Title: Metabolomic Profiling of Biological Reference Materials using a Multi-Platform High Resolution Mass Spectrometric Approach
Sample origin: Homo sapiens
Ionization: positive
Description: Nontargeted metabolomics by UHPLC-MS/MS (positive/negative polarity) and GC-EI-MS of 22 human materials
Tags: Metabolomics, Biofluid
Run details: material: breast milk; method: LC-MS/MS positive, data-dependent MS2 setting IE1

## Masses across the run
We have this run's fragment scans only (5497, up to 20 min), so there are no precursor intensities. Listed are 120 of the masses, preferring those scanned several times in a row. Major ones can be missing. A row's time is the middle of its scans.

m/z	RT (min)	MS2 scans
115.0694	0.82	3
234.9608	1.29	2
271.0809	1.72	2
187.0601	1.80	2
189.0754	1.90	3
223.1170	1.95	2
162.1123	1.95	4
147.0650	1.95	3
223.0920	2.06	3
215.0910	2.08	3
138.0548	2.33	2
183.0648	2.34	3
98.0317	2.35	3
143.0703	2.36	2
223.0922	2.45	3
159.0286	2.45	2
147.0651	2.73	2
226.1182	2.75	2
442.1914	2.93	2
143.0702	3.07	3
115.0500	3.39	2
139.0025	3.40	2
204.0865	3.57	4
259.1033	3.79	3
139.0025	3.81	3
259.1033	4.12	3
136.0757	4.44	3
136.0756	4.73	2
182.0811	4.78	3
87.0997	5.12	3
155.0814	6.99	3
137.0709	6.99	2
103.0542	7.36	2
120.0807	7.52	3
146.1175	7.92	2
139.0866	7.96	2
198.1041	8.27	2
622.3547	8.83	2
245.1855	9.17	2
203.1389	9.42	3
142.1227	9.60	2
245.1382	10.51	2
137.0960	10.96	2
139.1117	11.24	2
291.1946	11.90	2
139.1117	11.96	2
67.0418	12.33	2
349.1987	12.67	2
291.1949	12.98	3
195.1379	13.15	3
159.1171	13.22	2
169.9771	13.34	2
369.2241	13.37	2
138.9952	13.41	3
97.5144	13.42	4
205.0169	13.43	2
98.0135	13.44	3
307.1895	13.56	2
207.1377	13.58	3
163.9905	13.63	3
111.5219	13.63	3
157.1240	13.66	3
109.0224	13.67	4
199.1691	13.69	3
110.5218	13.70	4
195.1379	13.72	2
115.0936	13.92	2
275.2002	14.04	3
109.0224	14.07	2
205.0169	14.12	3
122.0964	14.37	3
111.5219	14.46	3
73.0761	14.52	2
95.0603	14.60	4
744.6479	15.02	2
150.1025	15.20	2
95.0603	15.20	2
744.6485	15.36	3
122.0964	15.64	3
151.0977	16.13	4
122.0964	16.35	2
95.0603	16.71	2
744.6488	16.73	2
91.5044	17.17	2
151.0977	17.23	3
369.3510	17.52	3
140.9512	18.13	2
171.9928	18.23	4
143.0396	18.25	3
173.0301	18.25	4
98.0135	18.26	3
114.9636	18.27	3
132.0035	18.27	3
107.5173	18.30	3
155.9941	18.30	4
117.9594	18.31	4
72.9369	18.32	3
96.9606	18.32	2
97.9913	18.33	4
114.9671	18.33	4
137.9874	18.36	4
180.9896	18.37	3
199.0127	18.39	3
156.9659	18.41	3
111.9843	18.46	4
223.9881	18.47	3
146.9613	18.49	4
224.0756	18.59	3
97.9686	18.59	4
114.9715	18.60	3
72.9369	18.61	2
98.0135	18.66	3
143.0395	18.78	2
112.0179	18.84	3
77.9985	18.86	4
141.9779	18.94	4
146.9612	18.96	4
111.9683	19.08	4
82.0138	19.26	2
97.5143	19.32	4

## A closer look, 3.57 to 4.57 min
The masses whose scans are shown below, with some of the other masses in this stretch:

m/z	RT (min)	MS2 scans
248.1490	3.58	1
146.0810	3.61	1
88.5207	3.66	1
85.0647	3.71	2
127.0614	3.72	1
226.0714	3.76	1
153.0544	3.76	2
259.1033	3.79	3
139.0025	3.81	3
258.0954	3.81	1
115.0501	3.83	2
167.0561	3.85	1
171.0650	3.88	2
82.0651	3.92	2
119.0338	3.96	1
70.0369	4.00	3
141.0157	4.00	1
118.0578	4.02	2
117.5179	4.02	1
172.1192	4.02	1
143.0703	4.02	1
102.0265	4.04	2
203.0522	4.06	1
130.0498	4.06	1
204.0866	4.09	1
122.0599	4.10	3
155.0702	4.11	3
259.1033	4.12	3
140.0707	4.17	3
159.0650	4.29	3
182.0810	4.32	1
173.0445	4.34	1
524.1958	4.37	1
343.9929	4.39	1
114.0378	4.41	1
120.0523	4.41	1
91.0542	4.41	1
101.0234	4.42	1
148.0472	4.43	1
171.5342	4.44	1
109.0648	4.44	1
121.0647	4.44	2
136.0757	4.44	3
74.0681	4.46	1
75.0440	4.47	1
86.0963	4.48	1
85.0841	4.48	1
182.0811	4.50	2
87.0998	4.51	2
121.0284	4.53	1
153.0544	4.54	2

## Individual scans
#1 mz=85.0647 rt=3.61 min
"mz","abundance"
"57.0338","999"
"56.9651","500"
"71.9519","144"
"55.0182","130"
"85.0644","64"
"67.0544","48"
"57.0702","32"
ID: Ion formula C5H9O+; adduct and structure open. Possibly formed in the source. Confidence 0.99.
Peak formulas, by exact mass:
  85.0644 C5H9O+ (precursor)
  67.0544 C5H7+ (H2O lost)
  57.0338 C3H5O+ (C2H4 lost)
  55.0182 C3H3O+ (C2H6 lost)

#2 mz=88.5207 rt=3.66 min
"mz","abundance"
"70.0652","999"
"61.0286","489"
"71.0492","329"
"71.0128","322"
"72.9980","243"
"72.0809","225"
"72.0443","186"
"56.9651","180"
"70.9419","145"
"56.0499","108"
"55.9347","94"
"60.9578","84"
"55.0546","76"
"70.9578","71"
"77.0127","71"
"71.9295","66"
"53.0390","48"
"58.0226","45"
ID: Not annotated.

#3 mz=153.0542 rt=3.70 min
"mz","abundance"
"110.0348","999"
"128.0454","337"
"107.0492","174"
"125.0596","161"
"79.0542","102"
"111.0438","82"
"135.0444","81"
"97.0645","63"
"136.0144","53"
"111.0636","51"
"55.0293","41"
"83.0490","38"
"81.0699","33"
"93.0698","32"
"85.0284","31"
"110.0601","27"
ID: Ion formula C8H9O3+; adduct and structure open.

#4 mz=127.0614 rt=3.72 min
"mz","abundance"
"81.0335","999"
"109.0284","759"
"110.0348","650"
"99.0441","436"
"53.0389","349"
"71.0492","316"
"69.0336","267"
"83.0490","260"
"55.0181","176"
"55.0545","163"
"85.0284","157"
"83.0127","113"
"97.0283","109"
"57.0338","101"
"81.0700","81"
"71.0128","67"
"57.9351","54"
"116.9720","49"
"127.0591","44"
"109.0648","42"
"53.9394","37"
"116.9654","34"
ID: Ion C4H7N4O+, likely [M+H]+ of C4H6N4O; structure open.

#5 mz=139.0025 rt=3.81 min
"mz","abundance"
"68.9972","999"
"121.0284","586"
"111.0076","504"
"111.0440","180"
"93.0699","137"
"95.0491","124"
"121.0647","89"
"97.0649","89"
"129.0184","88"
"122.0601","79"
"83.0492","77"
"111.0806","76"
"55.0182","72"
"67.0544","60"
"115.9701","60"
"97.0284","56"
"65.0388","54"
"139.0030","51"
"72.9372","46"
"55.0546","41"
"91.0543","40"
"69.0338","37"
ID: Ion formula probably C6H3O4+. This scan alone may not settle the call. Confidence 0.72.
Peak formulas, by exact mass:
  139.0030 C6H3O4+ (precursor)
  111.0076 C5H3O3+ (CO lost)
  68.9972 C3HO2+ (C3H2O2 lost)
  55.0182 C3H3O+ (C3O3 lost)

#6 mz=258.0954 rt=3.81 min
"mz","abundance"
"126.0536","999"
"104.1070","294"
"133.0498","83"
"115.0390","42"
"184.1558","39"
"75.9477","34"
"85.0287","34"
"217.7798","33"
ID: Losses from the precursor: C5H8O4 to 126.0536. Low-mass fragments fit 133.0498 C5H9O4+, 104.1070 C5H14NO+. Often a marker: 104.1070 (choline); isomers are possible.

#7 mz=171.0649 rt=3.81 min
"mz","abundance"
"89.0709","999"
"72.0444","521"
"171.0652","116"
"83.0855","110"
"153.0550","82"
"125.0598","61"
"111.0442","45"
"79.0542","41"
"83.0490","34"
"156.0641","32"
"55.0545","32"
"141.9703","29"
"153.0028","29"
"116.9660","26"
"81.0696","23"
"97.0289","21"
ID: Ion C8H11O4+, likely [M+H]+ of C8H10O4; structure open.

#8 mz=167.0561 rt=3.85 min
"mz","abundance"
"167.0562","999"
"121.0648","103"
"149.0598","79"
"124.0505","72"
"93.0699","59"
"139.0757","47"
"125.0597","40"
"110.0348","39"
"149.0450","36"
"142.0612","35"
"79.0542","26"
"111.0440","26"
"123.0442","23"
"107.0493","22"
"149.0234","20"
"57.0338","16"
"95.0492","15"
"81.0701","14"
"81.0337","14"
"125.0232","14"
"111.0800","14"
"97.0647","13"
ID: Ion formula probably C6H7N4O2+. This spectrum alone may not be enough to confirm it.

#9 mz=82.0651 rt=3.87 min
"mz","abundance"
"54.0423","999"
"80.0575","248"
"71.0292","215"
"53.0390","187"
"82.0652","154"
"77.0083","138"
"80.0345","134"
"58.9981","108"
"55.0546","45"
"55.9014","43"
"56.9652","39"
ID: Ion formula probably C5H8N+.

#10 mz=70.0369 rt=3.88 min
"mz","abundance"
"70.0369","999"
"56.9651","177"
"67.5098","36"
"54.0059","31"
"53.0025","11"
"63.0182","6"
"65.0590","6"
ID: Ion formula probably C4H5O+. The selected precursor is its M+1 isotope peak.

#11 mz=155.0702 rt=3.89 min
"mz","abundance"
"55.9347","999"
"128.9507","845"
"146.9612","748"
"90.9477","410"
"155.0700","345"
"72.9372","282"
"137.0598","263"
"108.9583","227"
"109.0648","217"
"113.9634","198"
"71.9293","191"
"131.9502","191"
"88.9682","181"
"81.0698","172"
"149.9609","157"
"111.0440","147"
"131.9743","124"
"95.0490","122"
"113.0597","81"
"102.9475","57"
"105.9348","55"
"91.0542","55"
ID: Ion formula C8H11O3+; adduct and structure open. Much of the strong signal is not assigned to this ion.

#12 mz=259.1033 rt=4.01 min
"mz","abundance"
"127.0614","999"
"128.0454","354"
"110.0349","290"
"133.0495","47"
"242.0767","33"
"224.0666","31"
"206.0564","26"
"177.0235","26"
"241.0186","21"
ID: Neutral formula C9H14N4O5 ([M+H]+); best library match Acadesine, SMILES N=C(O)c1ncn(C2OC(CO)C(O)C2O)c1N.
Peak formulas, by exact mass:
  242.0767 C9H12N3O5+ (NH3 lost)
  224.0666 C9H10N3O4+ (H2O + NH3 lost)
  206.0564 C9H8N3O3+ (2 H2O + NH3 lost)
  133.0495 C5H9O4+
  128.0454 C4H6N3O2+
  127.0614 C4H7N4O+
  110.0349 C4H4N3O+

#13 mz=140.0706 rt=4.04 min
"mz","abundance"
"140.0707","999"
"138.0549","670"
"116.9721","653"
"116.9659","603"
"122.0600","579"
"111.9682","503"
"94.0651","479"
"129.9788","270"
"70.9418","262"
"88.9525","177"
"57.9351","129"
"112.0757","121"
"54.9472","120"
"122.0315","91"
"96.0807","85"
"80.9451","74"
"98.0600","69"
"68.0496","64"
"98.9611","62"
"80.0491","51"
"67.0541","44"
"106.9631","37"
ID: Ion formula C7H10NO2+; adduct and structure open.

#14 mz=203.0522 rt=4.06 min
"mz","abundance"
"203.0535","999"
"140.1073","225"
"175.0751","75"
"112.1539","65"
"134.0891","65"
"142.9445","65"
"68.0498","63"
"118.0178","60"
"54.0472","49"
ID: Unassigned.

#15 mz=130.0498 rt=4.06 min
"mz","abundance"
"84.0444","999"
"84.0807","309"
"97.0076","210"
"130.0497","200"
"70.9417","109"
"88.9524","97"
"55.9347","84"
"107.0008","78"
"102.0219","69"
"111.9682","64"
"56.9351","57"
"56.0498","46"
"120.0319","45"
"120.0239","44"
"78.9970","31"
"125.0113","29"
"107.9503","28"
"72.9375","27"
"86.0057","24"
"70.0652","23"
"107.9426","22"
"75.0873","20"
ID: Ion formula C5H8NO3+; adduct and structure open. Confidence 1.00. Likely class: Carboxylic acids and derivatives. Possibly formed in the source.
Peak formulas, by exact mass:
  130.0497 C5H8NO3+ (precursor)
  84.0444 C4H6NO+ (CH2O2 lost)
  56.0498 C3H6N+ (C2H2O3 lost)

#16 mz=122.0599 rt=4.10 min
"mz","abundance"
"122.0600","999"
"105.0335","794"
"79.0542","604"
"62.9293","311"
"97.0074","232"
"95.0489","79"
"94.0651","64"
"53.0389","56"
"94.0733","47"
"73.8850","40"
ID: Ion formula C7H8NO+; adduct and structure open. Confidence 1.00. Likely class: Benzene and substituted derivatives.
Peak formulas, by exact mass:
  122.0600 C7H8NO+ (precursor)
  105.0335 C7H5O+ (NH3 lost)
  95.0489 C6H7O+ (HCN lost)
  94.0651 C6H8N+ (CO lost)
  79.0542 C6H7+ (HNCO lost)
  53.0389 C4H5+ (C3H3NO lost)

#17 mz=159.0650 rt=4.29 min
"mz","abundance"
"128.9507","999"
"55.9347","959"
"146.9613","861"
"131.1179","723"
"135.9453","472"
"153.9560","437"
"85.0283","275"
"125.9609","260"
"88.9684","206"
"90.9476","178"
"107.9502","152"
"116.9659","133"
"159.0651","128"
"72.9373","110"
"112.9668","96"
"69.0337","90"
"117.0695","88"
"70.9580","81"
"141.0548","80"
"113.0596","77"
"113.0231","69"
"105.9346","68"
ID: Ion formula probably C7H11O4+. This scan alone may not settle the call. Much of the strong signal is not assigned to this ion.

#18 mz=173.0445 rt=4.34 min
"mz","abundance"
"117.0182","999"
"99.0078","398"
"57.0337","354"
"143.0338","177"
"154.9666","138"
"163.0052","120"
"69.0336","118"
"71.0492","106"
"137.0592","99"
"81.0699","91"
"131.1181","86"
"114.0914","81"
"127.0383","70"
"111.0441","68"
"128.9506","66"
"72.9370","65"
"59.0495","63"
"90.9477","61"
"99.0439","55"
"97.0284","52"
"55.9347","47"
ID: Ion formula C7H9O5+; adduct and structure open. Confidence 1.00.
Peak formulas, by exact mass:
  143.0338 C6H7O4+ (CH2O lost)
  127.0383 C6H7O3+ (CH2O2 lost)
  117.0182 C4H5O4+ (C3H4O lost)
  111.0441 C6H7O2+ (CH2O3 lost)
  99.0439 C5H7O2+ (C2H2O3 lost)
  99.0078 C4H3O3+ (C3H6O2 lost)
  97.0284 C5H5O2+ (C2H4O3 lost)
  71.0492 C4H7O+
  69.0336 C4H5O+
  59.0495 C3H7O+
  57.0337 C3H5O+

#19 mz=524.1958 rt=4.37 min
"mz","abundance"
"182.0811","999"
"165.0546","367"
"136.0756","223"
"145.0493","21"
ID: Candidate ion formulas, none certain: C21H34NO14+ 0.67. Top candidate: [M+NH4]+ of C21H30O14. If C21H34NO14+: assigned ions: 182.0811 C9H12NO3+, 165.0546 C9H9O3+.

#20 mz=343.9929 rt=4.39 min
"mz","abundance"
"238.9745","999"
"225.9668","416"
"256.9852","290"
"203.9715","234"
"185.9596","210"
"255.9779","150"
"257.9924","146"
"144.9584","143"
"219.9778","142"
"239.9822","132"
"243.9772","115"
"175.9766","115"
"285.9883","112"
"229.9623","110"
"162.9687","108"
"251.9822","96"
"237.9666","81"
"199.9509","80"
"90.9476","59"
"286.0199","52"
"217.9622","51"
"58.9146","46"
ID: Likely inorganic or metal-containing ion. Confidence 0.80.

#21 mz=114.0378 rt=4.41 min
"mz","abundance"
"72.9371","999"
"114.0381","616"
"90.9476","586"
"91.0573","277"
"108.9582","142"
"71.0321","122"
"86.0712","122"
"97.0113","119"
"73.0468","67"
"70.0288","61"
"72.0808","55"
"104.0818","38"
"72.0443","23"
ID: Ion formula probably C4H5N2O2+. The selected precursor is its M+1 isotope peak.

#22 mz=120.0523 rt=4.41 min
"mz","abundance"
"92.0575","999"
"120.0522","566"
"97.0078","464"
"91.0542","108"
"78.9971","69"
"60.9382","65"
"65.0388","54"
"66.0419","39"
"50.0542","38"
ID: Ion formula probably C8H7O+. The selected precursor is its M+1 isotope peak.

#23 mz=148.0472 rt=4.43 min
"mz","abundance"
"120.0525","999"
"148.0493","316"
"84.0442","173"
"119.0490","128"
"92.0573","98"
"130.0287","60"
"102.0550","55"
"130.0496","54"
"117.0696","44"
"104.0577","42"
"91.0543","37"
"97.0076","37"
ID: Ion formula C9H7O2+; adduct and structure open. The selected precursor is its M+1 isotope peak.

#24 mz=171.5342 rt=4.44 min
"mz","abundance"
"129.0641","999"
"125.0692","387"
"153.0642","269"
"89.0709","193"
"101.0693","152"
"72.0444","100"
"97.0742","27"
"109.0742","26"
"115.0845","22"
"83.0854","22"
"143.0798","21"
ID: No annotation.

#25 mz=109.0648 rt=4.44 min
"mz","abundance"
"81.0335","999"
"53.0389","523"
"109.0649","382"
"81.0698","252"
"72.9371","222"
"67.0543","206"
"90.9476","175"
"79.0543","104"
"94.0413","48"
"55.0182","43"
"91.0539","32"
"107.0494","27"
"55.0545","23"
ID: Ion formula C7H9O+; adduct and structure open. Confidence 1.00.
Peak formulas, by exact mass:
  109.0649 C7H9O+ (precursor)
  81.0698 C6H9+ (CO lost)
  81.0335 C5H5O+ (C2H4 lost)
  79.0543 C6H7+ (CH2O lost)
  67.0543 C5H7+ (C2H2O lost)
  55.0182 C3H3O+ (C4H6 lost)
  53.0389 C4H5+ (C3H4O lost)

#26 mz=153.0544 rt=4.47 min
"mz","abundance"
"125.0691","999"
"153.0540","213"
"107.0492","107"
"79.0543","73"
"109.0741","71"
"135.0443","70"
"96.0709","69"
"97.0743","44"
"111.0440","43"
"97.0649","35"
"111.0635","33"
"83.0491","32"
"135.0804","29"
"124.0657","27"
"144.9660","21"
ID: Ion C8H9O3+, likely [M+H]+ of C8H8O3; structure open.

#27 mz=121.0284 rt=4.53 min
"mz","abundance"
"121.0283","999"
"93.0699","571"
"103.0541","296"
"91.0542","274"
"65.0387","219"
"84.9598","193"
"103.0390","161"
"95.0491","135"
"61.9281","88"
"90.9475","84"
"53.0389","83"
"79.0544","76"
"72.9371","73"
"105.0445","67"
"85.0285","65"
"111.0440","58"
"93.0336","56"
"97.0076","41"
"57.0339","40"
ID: Ion formula C7H5O2+; adduct and structure open.

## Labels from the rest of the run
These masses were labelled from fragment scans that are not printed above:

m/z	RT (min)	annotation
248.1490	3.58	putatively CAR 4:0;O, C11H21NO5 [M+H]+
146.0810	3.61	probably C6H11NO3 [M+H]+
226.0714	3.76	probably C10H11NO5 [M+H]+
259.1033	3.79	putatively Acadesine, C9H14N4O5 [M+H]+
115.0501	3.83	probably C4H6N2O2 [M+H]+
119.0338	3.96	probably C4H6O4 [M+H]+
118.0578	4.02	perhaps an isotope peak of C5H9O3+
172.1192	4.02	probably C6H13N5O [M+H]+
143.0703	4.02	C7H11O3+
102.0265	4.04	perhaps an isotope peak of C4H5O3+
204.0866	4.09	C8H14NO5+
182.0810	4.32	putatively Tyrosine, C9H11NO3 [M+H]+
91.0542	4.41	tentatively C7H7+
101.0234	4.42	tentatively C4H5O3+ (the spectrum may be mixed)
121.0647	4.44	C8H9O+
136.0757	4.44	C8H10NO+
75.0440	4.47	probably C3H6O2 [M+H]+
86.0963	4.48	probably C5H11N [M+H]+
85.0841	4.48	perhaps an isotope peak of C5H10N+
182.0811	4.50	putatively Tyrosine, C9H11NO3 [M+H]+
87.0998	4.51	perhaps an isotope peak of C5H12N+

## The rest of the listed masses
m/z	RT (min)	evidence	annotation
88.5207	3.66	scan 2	unknown
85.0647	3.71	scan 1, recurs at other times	C5H9O+ (perhaps background, or a peak's tail)
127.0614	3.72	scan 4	probably C4H6N4O [M+H]+
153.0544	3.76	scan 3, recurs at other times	probably C8H9O3+ (perhaps background, or a peak's tail)
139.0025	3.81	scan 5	tentatively C6H3O4+
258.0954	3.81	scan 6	unknown
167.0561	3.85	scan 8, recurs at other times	tentatively C6H7N4O2+ (perhaps background, or a peak's tail)
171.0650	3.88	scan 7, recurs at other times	probably C8H10O4 [M+H]+ (perhaps background, or a peak's tail)
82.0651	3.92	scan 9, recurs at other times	tentatively C5H8N+ (perhaps background, or a peak's tail)
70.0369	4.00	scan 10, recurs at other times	perhaps an isotope peak of C4H5O+ (perhaps background, or a peak's tail)
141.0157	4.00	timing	probably [M+Na]+ of the molecule that gives 119.0338 (C4H6O4)
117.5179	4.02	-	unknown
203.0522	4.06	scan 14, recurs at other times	unknown (perhaps background, or a peak's tail)
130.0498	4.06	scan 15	C5H8NO3+
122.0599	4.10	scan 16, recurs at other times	C7H8NO+ (perhaps background, or a peak's tail)
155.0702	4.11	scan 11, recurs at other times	probably C8H11O3+ (the spectrum may be mixed) (perhaps background, or a peak's tail)
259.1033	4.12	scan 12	putatively Acadesine, C9H14N4O5 [M+H]+
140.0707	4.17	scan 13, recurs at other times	probably C7H10NO2+ (perhaps background, or a peak's tail)
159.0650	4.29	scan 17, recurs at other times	tentatively C7H11O4+ (the spectrum may be mixed) (perhaps background, or a peak's tail)
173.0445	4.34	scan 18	C7H9O5+
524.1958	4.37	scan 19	unknown
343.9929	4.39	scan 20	probably an inorganic or metal-containing ion
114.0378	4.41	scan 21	perhaps an isotope peak of C4H5N2O2+
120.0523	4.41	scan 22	perhaps an isotope peak of C8H7O+
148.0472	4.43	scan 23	perhaps an isotope peak of C9H7O2+
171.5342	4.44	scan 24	unknown
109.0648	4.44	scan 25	C7H9O+
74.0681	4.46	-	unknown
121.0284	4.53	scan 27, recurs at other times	probably C7H5O2+ (perhaps background, or a peak's tail)
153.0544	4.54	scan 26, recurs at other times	probably C8H8O3 [M+H]+ (perhaps background, or a peak's tail)

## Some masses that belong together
- At 3.96 min, 2 masses probably come from one molecule, C4H6O4: 119.0338 [M+H]+ and 141.0157 [M+Na]+.